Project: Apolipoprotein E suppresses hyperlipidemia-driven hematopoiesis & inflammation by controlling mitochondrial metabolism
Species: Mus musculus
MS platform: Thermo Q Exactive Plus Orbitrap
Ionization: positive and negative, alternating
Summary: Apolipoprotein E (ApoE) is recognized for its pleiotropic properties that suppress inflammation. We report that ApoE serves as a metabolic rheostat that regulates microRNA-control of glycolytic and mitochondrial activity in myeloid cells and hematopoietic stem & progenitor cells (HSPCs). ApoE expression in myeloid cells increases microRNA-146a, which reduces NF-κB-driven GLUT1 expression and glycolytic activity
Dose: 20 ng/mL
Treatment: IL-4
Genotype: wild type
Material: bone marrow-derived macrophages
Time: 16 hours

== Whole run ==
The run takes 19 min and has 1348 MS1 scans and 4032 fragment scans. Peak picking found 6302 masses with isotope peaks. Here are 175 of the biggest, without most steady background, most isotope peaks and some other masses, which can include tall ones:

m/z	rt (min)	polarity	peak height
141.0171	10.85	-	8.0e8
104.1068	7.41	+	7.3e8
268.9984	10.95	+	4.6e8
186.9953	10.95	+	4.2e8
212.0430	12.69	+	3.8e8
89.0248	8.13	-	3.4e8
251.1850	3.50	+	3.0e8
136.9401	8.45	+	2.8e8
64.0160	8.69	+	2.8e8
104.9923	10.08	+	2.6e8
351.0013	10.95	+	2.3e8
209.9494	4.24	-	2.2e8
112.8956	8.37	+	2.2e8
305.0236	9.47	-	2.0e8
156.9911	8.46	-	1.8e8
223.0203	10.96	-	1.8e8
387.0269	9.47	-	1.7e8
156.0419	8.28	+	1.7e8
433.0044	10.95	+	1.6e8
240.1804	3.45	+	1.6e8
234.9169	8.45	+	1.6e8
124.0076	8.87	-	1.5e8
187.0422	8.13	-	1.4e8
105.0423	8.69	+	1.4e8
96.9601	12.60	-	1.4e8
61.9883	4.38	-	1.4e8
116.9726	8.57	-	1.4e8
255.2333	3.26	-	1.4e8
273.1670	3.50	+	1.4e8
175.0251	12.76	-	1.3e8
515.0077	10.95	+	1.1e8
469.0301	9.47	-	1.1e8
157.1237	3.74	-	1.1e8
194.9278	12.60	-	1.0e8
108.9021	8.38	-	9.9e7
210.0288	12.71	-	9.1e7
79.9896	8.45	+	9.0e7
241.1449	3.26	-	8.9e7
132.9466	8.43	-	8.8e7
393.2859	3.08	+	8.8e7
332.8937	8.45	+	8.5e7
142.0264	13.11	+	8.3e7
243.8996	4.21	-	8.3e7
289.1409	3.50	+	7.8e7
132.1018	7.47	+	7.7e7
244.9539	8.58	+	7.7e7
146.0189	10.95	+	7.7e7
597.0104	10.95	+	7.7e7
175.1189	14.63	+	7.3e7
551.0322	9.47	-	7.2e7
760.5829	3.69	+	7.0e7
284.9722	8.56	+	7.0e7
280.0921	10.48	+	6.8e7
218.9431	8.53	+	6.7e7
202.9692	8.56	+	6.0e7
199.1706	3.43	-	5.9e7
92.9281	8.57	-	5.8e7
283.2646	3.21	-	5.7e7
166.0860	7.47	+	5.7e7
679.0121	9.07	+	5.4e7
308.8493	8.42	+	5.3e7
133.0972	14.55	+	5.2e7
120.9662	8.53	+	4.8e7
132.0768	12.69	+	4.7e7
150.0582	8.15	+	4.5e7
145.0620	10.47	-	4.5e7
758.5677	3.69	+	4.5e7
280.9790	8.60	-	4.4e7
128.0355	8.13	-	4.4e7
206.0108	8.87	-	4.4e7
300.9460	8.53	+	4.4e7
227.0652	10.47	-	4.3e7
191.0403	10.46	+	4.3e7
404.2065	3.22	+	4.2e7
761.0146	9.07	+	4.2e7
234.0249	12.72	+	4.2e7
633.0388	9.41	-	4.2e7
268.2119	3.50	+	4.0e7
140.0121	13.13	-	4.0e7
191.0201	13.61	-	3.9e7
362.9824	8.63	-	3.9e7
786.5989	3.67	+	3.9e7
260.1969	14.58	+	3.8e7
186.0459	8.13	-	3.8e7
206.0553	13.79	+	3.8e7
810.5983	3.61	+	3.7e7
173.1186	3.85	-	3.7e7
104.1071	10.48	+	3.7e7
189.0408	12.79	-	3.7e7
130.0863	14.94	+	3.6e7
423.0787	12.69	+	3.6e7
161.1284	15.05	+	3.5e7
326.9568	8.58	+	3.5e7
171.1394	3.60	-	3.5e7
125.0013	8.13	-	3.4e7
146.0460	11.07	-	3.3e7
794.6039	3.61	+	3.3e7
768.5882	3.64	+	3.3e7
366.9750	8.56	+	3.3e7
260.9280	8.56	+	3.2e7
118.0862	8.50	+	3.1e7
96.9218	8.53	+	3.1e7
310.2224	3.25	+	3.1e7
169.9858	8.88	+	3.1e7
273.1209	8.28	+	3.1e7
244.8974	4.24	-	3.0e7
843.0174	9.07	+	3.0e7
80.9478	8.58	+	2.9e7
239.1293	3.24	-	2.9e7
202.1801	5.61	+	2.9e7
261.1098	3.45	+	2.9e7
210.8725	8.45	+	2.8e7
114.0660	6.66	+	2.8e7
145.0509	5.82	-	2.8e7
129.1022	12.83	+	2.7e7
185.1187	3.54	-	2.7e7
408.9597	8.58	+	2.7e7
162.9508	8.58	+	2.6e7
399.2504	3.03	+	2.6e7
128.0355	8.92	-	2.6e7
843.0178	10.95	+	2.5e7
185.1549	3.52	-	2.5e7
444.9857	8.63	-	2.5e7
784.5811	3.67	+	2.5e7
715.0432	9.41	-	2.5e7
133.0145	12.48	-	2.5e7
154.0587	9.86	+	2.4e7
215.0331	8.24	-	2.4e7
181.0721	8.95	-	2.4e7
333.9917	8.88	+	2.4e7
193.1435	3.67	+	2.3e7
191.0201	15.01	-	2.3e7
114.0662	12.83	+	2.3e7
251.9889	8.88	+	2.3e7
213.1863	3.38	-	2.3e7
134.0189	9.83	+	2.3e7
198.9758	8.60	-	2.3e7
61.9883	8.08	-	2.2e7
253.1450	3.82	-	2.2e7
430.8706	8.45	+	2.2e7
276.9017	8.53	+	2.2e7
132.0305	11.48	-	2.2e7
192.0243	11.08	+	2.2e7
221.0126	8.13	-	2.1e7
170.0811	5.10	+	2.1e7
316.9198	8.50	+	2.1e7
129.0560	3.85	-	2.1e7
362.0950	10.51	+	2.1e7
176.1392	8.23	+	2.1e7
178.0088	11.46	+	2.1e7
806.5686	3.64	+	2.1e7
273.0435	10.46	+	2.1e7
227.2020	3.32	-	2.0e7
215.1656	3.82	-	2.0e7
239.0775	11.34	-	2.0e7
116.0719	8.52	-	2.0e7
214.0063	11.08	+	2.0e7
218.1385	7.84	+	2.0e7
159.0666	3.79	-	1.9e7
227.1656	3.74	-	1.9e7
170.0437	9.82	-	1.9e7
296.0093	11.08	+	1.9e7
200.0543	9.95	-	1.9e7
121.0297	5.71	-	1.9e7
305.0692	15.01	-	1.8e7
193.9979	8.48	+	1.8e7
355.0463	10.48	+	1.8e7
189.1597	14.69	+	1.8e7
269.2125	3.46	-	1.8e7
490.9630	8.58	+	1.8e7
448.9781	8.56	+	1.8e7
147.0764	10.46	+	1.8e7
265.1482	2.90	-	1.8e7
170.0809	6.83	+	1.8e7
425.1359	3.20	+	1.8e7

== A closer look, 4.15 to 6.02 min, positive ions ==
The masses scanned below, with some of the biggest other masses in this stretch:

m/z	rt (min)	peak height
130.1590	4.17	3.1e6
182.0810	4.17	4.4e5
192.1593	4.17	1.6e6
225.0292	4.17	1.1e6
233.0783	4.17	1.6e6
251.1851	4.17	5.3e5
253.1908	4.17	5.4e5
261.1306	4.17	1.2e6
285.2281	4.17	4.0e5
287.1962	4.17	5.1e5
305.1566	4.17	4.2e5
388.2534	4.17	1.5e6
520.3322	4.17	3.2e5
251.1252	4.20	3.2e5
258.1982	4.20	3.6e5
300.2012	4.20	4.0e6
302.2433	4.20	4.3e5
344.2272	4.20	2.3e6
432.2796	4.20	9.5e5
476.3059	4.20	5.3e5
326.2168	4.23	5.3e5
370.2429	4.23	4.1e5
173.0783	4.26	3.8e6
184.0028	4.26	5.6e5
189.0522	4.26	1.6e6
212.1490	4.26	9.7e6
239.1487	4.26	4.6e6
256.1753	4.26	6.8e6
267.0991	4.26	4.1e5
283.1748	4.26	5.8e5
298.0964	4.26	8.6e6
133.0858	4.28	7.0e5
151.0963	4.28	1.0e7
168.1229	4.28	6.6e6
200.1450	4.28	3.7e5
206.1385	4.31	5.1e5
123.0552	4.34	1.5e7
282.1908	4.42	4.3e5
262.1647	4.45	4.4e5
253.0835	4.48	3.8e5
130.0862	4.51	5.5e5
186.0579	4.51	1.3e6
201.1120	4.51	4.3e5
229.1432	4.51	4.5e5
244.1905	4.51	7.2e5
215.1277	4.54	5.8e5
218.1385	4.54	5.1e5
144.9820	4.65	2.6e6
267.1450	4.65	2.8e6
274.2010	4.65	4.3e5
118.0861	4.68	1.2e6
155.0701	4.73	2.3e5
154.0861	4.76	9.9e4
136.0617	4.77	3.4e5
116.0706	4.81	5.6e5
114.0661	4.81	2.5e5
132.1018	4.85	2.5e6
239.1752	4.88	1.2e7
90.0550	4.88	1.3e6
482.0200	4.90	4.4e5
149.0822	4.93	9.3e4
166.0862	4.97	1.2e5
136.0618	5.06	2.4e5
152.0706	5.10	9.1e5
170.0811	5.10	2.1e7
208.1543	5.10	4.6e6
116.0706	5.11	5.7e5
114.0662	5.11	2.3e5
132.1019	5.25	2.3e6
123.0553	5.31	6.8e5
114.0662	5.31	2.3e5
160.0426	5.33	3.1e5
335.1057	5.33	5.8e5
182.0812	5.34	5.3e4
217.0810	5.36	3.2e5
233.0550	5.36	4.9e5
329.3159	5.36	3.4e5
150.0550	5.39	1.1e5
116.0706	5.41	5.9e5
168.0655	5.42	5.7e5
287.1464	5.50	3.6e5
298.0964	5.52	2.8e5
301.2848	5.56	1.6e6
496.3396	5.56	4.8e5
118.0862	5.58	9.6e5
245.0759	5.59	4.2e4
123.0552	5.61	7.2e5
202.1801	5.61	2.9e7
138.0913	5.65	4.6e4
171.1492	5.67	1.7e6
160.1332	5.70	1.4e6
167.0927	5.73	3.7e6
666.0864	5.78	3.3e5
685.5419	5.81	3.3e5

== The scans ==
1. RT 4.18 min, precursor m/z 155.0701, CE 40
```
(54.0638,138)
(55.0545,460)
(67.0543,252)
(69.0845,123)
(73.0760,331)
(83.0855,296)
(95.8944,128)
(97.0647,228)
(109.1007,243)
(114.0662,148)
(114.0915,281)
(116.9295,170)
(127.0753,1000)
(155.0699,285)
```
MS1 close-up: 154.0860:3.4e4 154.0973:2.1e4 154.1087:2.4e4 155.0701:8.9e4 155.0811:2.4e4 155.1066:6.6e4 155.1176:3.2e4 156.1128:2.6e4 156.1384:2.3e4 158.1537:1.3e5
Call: The ion is C8H11O3+. Confidence 0.95.
Peak formulas, by exact mass:
  55.0545 C4H7+
  67.0543 C5H7+
  83.0855 C6H11+
  97.0647 C6H9O+
  127.0753 C7H11O2+
  155.0699 C8H11O3+ precursor

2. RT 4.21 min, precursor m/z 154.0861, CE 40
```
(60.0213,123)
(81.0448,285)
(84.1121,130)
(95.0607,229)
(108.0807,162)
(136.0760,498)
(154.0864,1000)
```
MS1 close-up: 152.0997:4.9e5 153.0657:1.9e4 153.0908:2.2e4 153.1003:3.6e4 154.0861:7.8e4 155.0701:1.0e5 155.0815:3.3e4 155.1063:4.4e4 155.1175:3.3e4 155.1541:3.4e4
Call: Ion C8H12NO2+, likely [M+H]+ of C8H11NO2; structure open. Confidence 0.91.
Peak formulas, by exact mass:
  108.0807 C7H10N+
  136.0760 C8H10NO+
  154.0864 C8H12NO2+ precursor
Structure candidates for C8H11NO2 [M+H]+, most likely first:
  4-Deoxypyridoxine, Cc1ncc(CO)c(C)c1O: 0.28
  not listed: 0.72

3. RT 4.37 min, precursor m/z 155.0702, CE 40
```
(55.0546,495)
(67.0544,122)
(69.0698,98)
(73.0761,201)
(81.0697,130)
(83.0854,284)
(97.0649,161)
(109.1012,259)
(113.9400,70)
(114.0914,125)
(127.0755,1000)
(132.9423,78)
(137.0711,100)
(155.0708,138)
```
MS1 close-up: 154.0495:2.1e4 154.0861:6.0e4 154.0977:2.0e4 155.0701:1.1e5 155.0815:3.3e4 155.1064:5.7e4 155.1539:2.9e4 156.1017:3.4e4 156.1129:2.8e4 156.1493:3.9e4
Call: The ion is C8H11O3+. Confidence 0.95.
Peak formulas, by exact mass:
  55.0546 C4H7+
  67.0544 C5H7+
  69.0698 C5H9+
  81.0697 C6H9+
  83.0854 C6H11+
  97.0649 C6H9O+
  127.0755 C7H11O2+
  155.0708 C8H11O3+ precursor

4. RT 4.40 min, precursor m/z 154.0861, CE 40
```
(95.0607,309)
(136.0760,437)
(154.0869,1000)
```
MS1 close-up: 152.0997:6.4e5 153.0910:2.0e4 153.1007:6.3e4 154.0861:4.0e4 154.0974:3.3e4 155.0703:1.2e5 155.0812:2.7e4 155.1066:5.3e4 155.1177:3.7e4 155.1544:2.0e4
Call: The ion is C8H12NO2+. Confidence 1.00.
Peak formulas, by exact mass:
  136.0760 C8H10NO+
  154.0869 C8H12NO2+ precursor
Structure candidates for C8H11NO2 [M+H]+, most likely first:
  4-Deoxypyridoxine, Cc1ncc(CO)c(C)c1O: 0.11
  not listed: 0.89

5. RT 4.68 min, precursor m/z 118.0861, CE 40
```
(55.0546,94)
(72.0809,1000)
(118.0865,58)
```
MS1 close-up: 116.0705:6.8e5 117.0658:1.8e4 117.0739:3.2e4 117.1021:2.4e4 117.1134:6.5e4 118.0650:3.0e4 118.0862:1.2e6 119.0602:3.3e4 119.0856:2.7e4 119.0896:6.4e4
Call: The ion is C5H12NO2+. Confidence 1.00. Likely class: Carboxylic acids and derivatives.
Peak formulas, by exact mass:
  55.0546 C4H7+
  72.0809 C4H10N+
  118.0865 C5H12NO2+ precursor

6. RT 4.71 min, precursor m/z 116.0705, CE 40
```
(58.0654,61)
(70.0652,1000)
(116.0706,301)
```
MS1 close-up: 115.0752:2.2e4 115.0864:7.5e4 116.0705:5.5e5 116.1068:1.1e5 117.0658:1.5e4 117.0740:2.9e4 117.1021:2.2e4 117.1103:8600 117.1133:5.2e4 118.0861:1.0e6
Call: Likely Proline, O=C(O)C1CCCN1 or a close isomer (C5H9NO2, [M+H]+). Confidence 0.84. Likely class: Carboxylic acids and derivatives.
Peak formulas, by exact mass:
  58.0654 C3H8N+
  70.0652 C4H8N+
  116.0706 C5H10NO2+ precursor
Structure candidates for C5H9NO2 [M+H]+, most likely first:
  Proline, O=C(O)C1CCCN1: 0.49
  not listed: 0.51

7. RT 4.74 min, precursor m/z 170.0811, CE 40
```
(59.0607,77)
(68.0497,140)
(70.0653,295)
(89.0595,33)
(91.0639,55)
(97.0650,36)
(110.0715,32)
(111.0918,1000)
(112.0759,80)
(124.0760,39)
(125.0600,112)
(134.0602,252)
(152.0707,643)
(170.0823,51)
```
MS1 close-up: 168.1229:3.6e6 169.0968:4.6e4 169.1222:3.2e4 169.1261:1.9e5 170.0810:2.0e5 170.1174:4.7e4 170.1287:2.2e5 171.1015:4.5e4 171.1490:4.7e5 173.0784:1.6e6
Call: The ion is C8H12NO3+. Confidence 1.00. Likely class: Pyridines and derivatives. The spectrum may be mixed.
Peak formulas, by exact mass:
  68.0497 C4H6N+
  70.0653 C4H8N+
  112.0759 C6H10NO+
  125.0600 C7H9O2+
  134.0602 C8H8NO+
  152.0707 C8H10NO2+
  170.0823 C8H12NO3+ precursor

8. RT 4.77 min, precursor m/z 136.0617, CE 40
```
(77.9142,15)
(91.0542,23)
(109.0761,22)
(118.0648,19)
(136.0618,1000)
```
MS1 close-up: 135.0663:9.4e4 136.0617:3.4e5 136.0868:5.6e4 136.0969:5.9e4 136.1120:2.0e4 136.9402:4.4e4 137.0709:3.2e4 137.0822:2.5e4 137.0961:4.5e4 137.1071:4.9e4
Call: Tentative composition C5H6N5+.

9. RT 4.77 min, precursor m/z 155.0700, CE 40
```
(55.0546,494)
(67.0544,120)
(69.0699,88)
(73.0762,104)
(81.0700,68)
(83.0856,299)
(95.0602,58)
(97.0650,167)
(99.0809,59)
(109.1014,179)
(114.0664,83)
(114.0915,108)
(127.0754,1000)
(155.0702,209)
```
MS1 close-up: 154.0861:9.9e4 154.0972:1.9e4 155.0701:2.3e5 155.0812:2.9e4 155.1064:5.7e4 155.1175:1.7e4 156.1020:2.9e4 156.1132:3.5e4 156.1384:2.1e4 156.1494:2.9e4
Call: The ion is C8H11O3+. Confidence 0.95.
Peak formulas, by exact mass:
  55.0546 C4H7+
  67.0544 C5H7+
  69.0699 C5H9+
  81.0700 C6H9+
  83.0856 C6H11+
  97.0650 C6H9O+
  99.0809 C6H11O+
  127.0754 C7H11O2+
  155.0702 C8H11O3+ precursor

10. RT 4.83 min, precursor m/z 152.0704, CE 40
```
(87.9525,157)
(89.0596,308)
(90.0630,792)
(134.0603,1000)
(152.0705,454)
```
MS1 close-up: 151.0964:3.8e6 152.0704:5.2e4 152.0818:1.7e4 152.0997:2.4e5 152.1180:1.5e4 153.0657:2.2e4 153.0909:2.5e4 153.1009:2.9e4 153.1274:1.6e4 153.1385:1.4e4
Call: Ion C8H10NO2+, likely [M+H]+ of C8H9NO2; structure open. The spectrum may be mixed.

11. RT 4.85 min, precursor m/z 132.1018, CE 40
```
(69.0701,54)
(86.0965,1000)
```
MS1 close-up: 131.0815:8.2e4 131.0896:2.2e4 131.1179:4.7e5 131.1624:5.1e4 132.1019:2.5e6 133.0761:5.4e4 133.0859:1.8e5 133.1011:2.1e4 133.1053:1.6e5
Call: Tentatively Isoleucine, CCC(C)C(N)C(=O)O or a related isomer (C6H13NO2, [M+H]+). Confidence 0.53. Likely class: Carboxylic acids and derivatives.
Peak formulas, by exact mass:
  69.0701 C5H9+
  86.0965 C5H12N+
Structure candidates for C6H13NO2 [M+H]+, most likely first:
  Isoleucine, CCC(C)C(N)C(=O)O: 0.32
  Leucine, CC(C)CC(N)C(=O)O: 0.09
  Norleucine, CCCCC(N)C(=O)O: 0.03
  not listed: 0.56

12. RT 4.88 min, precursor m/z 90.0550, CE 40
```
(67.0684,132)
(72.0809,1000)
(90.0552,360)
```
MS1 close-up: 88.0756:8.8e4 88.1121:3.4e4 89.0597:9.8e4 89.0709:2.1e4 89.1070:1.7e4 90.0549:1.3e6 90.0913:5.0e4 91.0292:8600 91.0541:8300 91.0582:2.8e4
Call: The ion is C3H8NO2+. A better scan would help confirm this. Much of the strong signal is not assigned to this ion.

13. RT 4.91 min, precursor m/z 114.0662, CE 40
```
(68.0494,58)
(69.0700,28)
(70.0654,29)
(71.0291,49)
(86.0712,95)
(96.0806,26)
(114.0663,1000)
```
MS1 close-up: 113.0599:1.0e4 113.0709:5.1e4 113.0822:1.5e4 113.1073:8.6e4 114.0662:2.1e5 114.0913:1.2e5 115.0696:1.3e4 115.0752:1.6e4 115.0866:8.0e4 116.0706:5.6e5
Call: Tentatively Creatinine, CN1CC(=O)NC1=N or a related isomer (C4H7N3O, [M+H]+).

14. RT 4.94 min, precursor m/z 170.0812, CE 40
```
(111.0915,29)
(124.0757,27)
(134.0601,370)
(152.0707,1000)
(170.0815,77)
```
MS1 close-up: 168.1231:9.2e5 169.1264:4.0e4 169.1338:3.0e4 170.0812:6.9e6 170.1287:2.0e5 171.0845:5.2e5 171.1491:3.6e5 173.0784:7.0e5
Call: Likely pyridoxine, Cc1ncc(CO)c(CO)c1O or a close isomer (C8H11NO3, [M+H]+). Confidence 0.85. Likely class: Pyridines and derivatives.
Peak formulas, by exact mass:
  134.0601 C8H8NO+
  152.0707 C8H10NO2+
  170.0815 C8H12NO3+ precursor
Structure candidates for C8H11NO3 [M+H]+, most likely first:
  pyridoxine, Cc1ncc(CO)c(CO)c1O: 0.46
  not listed: 0.54

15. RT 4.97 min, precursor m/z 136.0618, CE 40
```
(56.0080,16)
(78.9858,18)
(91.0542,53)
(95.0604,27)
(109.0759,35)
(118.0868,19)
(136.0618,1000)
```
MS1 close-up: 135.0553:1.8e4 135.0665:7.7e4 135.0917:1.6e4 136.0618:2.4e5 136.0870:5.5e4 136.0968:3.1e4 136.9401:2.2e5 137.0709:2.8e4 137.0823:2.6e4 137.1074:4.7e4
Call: Tentative composition C5H6N5+.

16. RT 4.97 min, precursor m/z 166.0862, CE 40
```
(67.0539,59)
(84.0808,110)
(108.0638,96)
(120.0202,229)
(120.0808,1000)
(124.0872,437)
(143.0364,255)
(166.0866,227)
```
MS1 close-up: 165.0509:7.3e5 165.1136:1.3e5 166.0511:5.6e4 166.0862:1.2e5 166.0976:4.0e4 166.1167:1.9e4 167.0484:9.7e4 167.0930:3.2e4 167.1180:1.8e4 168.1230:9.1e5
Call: Likely Phenylalanine, NC(Cc1ccccc1)C(=O)O or a close isomer (C9H11NO2, [M+H]+). Confidence 0.71. The spectrum may be mixed.
Peak formulas, by exact mass:
  67.0539 C5H7+
  84.0808 C5H10N+
  120.0202 C7H4O2+•
  120.0808 C8H10N+
  166.0866 C9H12NO2+ precursor
Structure candidates for C9H11NO2 [M+H]+, most likely first:
  Phenylalanine, NC(Cc1ccccc1)C(=O)O: 0.45
  not listed: 0.55

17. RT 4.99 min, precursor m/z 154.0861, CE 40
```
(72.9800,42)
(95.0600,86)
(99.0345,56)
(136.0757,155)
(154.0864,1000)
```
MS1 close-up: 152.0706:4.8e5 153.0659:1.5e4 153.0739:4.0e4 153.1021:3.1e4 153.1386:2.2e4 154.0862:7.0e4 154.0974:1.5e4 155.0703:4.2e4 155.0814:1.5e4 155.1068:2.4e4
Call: Ion C8H12NO2+, likely [M+H]+ of C8H11NO2; structure open.

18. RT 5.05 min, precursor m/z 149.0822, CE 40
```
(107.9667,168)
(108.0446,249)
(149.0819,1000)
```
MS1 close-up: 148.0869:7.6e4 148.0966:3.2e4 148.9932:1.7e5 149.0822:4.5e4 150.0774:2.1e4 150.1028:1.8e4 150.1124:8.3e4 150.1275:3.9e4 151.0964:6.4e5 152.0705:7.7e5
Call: Tentative composition C7H9N4+. A better scan would help confirm this. The spectrum may be mixed.

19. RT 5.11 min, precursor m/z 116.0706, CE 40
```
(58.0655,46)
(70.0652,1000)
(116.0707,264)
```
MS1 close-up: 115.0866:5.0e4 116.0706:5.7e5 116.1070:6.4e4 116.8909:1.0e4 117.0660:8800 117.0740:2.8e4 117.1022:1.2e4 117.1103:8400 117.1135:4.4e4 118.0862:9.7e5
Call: Likely Proline, O=C(O)C1CCCN1 or a close isomer (C5H9NO2, [M+H]+). Confidence 0.84. Likely class: Carboxylic acids and derivatives.
Peak formulas, by exact mass:
  58.0655 C3H8N+
  70.0652 C4H8N+
  116.0707 C5H10NO2+ precursor
Structure candidates for C5H9NO2 [M+H]+, most likely first:
  Proline, O=C(O)C1CCCN1: 0.49
  not listed: 0.51

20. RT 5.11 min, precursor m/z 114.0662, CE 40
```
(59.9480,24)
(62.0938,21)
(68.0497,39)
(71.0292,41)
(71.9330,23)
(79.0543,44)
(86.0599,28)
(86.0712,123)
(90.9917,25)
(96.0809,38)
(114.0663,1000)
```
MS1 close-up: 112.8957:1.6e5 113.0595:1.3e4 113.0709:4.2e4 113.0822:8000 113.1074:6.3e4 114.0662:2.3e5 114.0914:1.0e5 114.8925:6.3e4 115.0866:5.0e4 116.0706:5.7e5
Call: The ion is C4H8N3O+. A better scan would help confirm this.

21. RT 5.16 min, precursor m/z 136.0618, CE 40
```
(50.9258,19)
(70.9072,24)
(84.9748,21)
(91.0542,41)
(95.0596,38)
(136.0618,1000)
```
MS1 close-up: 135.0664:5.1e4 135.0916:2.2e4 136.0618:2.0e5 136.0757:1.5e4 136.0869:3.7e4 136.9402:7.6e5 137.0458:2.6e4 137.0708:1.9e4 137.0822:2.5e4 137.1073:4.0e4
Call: Tentative composition C5H6N5+. May be an in-source fragment.

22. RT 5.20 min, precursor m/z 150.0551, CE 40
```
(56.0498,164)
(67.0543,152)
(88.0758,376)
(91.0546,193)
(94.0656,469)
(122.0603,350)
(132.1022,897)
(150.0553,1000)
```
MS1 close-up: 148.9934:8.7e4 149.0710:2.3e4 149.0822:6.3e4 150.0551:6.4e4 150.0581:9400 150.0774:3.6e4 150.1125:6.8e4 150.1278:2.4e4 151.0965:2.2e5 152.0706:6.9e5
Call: The ion is C8H8NO2+. The spectrum may be mixed.

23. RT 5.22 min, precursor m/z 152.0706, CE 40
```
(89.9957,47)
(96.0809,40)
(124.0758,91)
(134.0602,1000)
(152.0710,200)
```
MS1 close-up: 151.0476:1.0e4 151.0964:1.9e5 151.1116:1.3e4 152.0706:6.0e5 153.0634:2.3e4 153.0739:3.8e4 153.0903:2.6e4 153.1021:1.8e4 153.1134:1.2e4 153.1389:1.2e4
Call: This mass peaks at the same time as that of scan 14, and the two masses fit one molecule, C8H11NO3, as [M+H]+ there and [M+H-H2O]+ here. So this ion is probably C8H10NO2+.
Peak formulas, by exact mass:
  96.0809 C6H10N+
  124.0758 C7H10NO+
  134.0602 C8H8NO+
  152.0710 C8H10NO2+ precursor

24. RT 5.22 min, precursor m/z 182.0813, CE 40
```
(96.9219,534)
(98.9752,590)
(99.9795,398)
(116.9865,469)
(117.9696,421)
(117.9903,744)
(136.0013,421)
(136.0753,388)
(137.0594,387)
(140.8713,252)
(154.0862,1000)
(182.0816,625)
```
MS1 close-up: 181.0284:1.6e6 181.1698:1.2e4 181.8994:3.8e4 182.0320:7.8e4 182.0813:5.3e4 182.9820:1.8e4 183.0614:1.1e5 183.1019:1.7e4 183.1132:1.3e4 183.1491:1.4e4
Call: Tentative composition C9H12NO3+. A better scan would help confirm this. Much of the strong signal is not assigned to this ion. The spectrum may be mixed.

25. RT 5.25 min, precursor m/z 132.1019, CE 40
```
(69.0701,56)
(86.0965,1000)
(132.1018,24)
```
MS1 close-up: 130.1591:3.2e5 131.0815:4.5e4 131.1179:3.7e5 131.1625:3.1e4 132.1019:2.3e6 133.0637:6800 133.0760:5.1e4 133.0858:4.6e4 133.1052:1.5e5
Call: Tentatively Isoleucine, CCC(C)C(N)C(=O)O or a related isomer (C6H13NO2, [M+H]+). Confidence 0.53. Likely class: Carboxylic acids and derivatives.
Peak formulas, by exact mass:
  69.0701 C5H9+
  86.0965 C5H12N+
  132.1018 C6H14NO2+ precursor
Structure candidates for C6H13NO2 [M+H]+, most likely first:
  Isoleucine, CCC(C)C(N)C(=O)O: 0.32
  Leucine, CC(C)CC(N)C(=O)O: 0.09
  Norleucine, CCCCC(N)C(=O)O: 0.03
  not listed: 0.56

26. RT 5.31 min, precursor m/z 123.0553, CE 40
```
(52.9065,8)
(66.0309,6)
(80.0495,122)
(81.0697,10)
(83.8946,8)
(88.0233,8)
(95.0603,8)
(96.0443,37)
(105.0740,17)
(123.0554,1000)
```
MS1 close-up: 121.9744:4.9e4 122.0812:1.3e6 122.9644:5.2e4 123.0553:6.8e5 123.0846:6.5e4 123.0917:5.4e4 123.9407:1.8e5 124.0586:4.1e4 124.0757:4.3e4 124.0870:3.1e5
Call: Tentatively Nicotinamide, NC(=O)c1cccnc1 or a related isomer (C6H6N2O, [M+H]+). Confidence 0.61. Likely class: Pyridines and derivatives.
Peak formulas, by exact mass:
  80.0495 C5H6N+
  95.0603 C5H7N2+
  96.0443 C5H6NO+
  123.0554 C6H7N2O+ precursor
Structure candidates for C6H6N2O [M+H]+, most likely first:
  Nicotinamide, NC(=O)c1cccnc1: 0.44
  Isonicotinamide, NC(=O)c1ccncc1: 0.05
  not listed: 0.51

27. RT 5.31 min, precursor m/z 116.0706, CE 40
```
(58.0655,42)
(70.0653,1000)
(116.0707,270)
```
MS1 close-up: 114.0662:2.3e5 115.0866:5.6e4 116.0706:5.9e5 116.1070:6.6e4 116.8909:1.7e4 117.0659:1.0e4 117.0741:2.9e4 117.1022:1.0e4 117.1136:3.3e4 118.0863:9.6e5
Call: Likely Proline, O=C(O)C1CCCN1 or a close isomer (C5H9NO2, [M+H]+). Confidence 0.84. Likely class: Carboxylic acids and derivatives.
Peak formulas, by exact mass:
  58.0655 C3H8N+
  70.0653 C4H8N+
  116.0707 C5H10NO2+ precursor
Structure candidates for C5H9NO2 [M+H]+, most likely first:
  Proline, O=C(O)C1CCCN1: 0.49
  not listed: 0.51

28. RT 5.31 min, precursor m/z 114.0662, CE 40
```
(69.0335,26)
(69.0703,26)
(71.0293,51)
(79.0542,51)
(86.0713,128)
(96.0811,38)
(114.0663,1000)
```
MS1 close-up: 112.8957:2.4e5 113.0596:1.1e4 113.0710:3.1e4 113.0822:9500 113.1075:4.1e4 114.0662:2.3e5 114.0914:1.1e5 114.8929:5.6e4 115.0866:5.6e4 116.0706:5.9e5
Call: Ion C4H8N3O+, likely [M+H]+ of C4H7N3O; structure open.

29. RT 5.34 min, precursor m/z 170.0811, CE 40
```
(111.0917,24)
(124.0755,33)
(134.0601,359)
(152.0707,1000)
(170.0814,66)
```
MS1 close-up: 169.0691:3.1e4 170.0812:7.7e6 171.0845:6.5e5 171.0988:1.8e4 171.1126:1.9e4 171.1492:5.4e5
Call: Likely pyridoxine, Cc1ncc(CO)c(CO)c1O or a close isomer (C8H11NO3, [M+H]+). Confidence 0.85. Likely class: Pyridines and derivatives.
Peak formulas, by exact mass:
  134.0601 C8H8NO+
  152.0707 C8H10NO2+
  170.0814 C8H12NO3+ precursor
Structure candidates for C8H11NO3 [M+H]+, most likely first:
  pyridoxine, Cc1ncc(CO)c(CO)c1O: 0.46
  not listed: 0.54

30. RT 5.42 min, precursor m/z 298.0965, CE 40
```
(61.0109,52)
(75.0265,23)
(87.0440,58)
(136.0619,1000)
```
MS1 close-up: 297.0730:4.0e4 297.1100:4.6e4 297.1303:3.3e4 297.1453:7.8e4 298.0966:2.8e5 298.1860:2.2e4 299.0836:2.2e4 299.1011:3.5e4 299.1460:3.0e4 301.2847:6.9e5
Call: C11H15N5O3S, seen as [M+H]+. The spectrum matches 5'-methylthioadenosine, CSCC1OC(n2cnc3c(N)ncnc32)C(O)C1O (MSI level 2). Compound class: 5-deoxyribonucleosides.
Peak formulas, by exact mass:
  61.0109 C2H5S+
  75.0265 C3H7S+
  136.0619 C5H6N5+ protonated adenine

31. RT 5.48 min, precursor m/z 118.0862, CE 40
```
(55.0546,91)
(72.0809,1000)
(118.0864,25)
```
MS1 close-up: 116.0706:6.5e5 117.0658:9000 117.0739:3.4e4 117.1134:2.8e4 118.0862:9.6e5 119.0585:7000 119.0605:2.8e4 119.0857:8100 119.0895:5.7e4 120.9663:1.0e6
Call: The ion is C5H12NO2+. Confidence 1.00. Likely class: Carboxylic acids and derivatives.
Peak formulas, by exact mass:
  55.0546 C4H7+
  72.0809 C4H10N+
  118.0864 C5H12NO2+ precursor

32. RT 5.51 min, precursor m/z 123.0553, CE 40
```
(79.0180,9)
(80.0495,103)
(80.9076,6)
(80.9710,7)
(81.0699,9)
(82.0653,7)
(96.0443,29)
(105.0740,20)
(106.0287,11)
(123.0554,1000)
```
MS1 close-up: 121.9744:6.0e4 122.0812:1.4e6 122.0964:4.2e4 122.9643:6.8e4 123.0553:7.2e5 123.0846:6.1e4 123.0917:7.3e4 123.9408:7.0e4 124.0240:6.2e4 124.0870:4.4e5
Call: Tentatively Nicotinamide, NC(=O)c1cccnc1 or a related isomer (C6H6N2O, [M+H]+). Confidence 0.52. Likely class: Pyridines and derivatives.
Peak formulas, by exact mass:
  79.0180 C5H3O+
  80.0495 C5H6N+
  96.0443 C5H6NO+
  106.0287 C6H4NO+
  123.0554 C6H7N2O+ precursor
Structure candidates for C6H6N2O [M+H]+, most likely first:
  Nicotinamide, NC(=O)c1cccnc1: 0.44
  Isonicotinamide, NC(=O)c1ccncc1: 0.03
  not listed: 0.53

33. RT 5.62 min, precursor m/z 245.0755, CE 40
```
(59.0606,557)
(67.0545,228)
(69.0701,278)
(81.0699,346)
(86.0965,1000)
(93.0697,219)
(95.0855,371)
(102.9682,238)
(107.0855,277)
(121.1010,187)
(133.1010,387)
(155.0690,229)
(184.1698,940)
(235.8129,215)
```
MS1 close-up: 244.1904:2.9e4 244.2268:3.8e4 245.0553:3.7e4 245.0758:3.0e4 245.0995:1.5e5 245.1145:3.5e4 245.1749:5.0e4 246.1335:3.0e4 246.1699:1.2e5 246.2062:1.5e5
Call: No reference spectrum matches. No confident formula. Fragments with one fitting formula: 93.0697 C7H9+, 86.0965 C5H12N+, 67.0545 C5H7+, 59.0606 C2H7N2+. Commonly read as 86.0965 (leucine or isoleucine immonium), though other structures fit. The spectrum may be mixed.

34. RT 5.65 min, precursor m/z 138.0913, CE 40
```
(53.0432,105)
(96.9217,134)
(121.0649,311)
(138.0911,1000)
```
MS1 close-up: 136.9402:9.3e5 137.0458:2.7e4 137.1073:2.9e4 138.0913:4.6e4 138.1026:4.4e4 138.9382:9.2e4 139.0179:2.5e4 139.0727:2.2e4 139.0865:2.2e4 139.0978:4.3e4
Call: The ion is C8H12NO+. Confidence 1.00.
Peak formulas, by exact mass:
  121.0649 C8H9O+
  138.0911 C8H12NO+ precursor

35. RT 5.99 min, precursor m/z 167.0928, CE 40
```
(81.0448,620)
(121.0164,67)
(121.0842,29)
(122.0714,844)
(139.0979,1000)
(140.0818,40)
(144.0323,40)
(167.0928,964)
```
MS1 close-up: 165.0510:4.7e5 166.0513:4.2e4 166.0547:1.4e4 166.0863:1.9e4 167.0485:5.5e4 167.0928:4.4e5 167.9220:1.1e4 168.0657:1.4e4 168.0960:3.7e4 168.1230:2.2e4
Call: [M+H]+ of C7H10N4O; best candidate, uncertain: 4-amino-5-formamidomethyl-2-methylpyrimidine, Cc1ncc(CNC=O)c(N)n1. Confidence 0.65.
Peak formulas, by exact mass:
  81.0448 C4H5N2+
  122.0714 C6H8N3+
  139.0979 C6H11N4+
  140.0818 C6H10N3O+
  167.0928 C7H11N4O+ precursor
Structure candidates for C7H10N4O [M+H]+, most likely first:
  4-amino-5-formamidomethyl-2-methylpyrimidine, Cc1ncc(CNC=O)c(N)n1: 0.65
  not listed: 0.35

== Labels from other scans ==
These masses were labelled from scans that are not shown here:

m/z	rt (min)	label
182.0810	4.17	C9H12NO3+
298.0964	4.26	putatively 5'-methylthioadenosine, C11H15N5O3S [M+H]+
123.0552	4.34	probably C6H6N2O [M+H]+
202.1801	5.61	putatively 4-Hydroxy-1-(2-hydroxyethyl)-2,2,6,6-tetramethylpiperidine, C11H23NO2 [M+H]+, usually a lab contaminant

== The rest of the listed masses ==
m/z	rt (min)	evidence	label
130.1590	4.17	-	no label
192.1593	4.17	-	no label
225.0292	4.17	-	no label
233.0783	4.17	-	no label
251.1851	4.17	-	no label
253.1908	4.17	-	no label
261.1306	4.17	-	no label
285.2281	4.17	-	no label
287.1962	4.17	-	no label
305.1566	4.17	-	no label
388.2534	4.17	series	likely a PEG-type polymer or detergent, one of a series 44.026 Da apart in neutral mass
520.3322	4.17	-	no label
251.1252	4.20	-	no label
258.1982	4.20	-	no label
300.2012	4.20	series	likely a PEG-type polymer or detergent, one of a series 44.026 Da apart in neutral mass
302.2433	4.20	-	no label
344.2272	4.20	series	likely a PEG-type polymer or detergent, one of a series 44.026 Da apart in neutral mass
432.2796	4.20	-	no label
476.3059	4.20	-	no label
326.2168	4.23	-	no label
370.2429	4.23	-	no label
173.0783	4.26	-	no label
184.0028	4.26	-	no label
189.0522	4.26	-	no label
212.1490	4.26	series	likely a PEG-type polymer or detergent, one of a series 44.026 Da apart in neutral mass
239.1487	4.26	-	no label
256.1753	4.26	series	likely a PEG-type polymer or detergent, one of a series 44.026 Da apart in neutral mass
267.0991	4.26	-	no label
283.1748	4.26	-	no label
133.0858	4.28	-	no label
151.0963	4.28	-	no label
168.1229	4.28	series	likely a PEG-type polymer or detergent, one of a series 44.026 Da apart in neutral mass
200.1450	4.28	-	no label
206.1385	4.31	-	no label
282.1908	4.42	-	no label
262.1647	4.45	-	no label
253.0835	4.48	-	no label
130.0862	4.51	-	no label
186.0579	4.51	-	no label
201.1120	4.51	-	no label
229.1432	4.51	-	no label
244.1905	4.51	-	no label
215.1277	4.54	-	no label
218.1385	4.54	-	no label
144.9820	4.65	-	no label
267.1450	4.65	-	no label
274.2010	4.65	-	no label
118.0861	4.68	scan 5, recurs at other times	C5H12NO2+ (perhaps background, or a peak's tail)
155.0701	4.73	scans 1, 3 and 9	C8H11O3+
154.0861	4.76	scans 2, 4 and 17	probably C8H11NO2 [M+H]+
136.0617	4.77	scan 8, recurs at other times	tentatively C5H6N5+ (perhaps background, or a peak's tail)
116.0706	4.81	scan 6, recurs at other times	likely Proline or an isomer, C5H9NO2 [M+H]+ (perhaps background, or a peak's tail)
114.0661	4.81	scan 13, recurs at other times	tentatively Creatinine or an isomer, C4H7N3O [M+H]+ (perhaps background, or a peak's tail)
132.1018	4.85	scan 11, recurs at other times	tentatively Isoleucine or an isomer, C6H13NO2 [M+H]+ (perhaps background, or a peak's tail)
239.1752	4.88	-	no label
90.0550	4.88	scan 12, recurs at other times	probably C3H8NO2+ (the spectrum may be mixed) (perhaps background, or a peak's tail)
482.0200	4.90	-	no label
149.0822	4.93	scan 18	tentatively C7H9N4+ (the spectrum may be mixed)
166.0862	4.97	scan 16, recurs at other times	likely Phenylalanine or an isomer, C9H11NO2 [M+H]+ (the spectrum may be mixed) (perhaps background, or a peak's tail)
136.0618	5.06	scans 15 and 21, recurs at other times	tentatively C5H6N5+ (perhaps background, or a peak's tail)
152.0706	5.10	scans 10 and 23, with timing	probably [M+H-H2O]+ of the molecule that gives 170.0811 (likely pyridoxine or an isomer)
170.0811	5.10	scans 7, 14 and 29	likely pyridoxine or an isomer, C8H11NO3 [M+H]+
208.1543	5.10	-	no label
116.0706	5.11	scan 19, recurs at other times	likely Proline or an isomer, C5H9NO2 [M+H]+ (perhaps background, or a peak's tail)
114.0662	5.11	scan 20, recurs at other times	probably C4H8N3O+ (perhaps background, or a peak's tail)
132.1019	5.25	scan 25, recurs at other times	tentatively Isoleucine or an isomer, C6H13NO2 [M+H]+ (perhaps background, or a peak's tail)
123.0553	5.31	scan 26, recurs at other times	tentatively Nicotinamide or an isomer, C6H6N2O [M+H]+ (perhaps background, or a peak's tail)
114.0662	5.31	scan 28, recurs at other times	probably C4H7N3O [M+H]+ (perhaps background, or a peak's tail)
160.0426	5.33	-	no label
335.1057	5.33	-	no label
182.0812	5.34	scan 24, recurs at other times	tentatively C9H12NO3+ (the spectrum may be mixed) (perhaps background, or a peak's tail)
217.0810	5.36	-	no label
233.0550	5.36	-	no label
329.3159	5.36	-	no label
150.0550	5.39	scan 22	probably C8H8NO2+ (the spectrum may be mixed)
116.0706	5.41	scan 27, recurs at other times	likely Proline or an isomer, C5H9NO2 [M+H]+ (perhaps background, or a peak's tail)
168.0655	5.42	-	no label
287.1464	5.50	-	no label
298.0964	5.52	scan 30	putatively 5'-methylthioadenosine, C11H15N5O3S [M+H]+
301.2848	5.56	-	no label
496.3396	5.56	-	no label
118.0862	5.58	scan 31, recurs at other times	C5H12NO2+ (perhaps background, or a peak's tail)
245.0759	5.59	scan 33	no label
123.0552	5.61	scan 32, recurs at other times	tentatively Nicotinamide or an isomer, C6H6N2O [M+H]+ (perhaps background, or a peak's tail)
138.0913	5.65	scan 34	C8H12NO+
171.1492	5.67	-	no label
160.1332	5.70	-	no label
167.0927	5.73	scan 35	tentatively 4-amino-5-formamidomethyl-2-methylpyrimidine, C7H10N4O [M+H]+
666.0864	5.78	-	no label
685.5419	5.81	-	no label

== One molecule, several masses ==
- At 5.10 min, 2 masses probably come from one molecule, likely pyridoxine or an isomer (C8H11NO3): 170.0811 [M+H]+ and 152.0706 [M+H-H2O]+.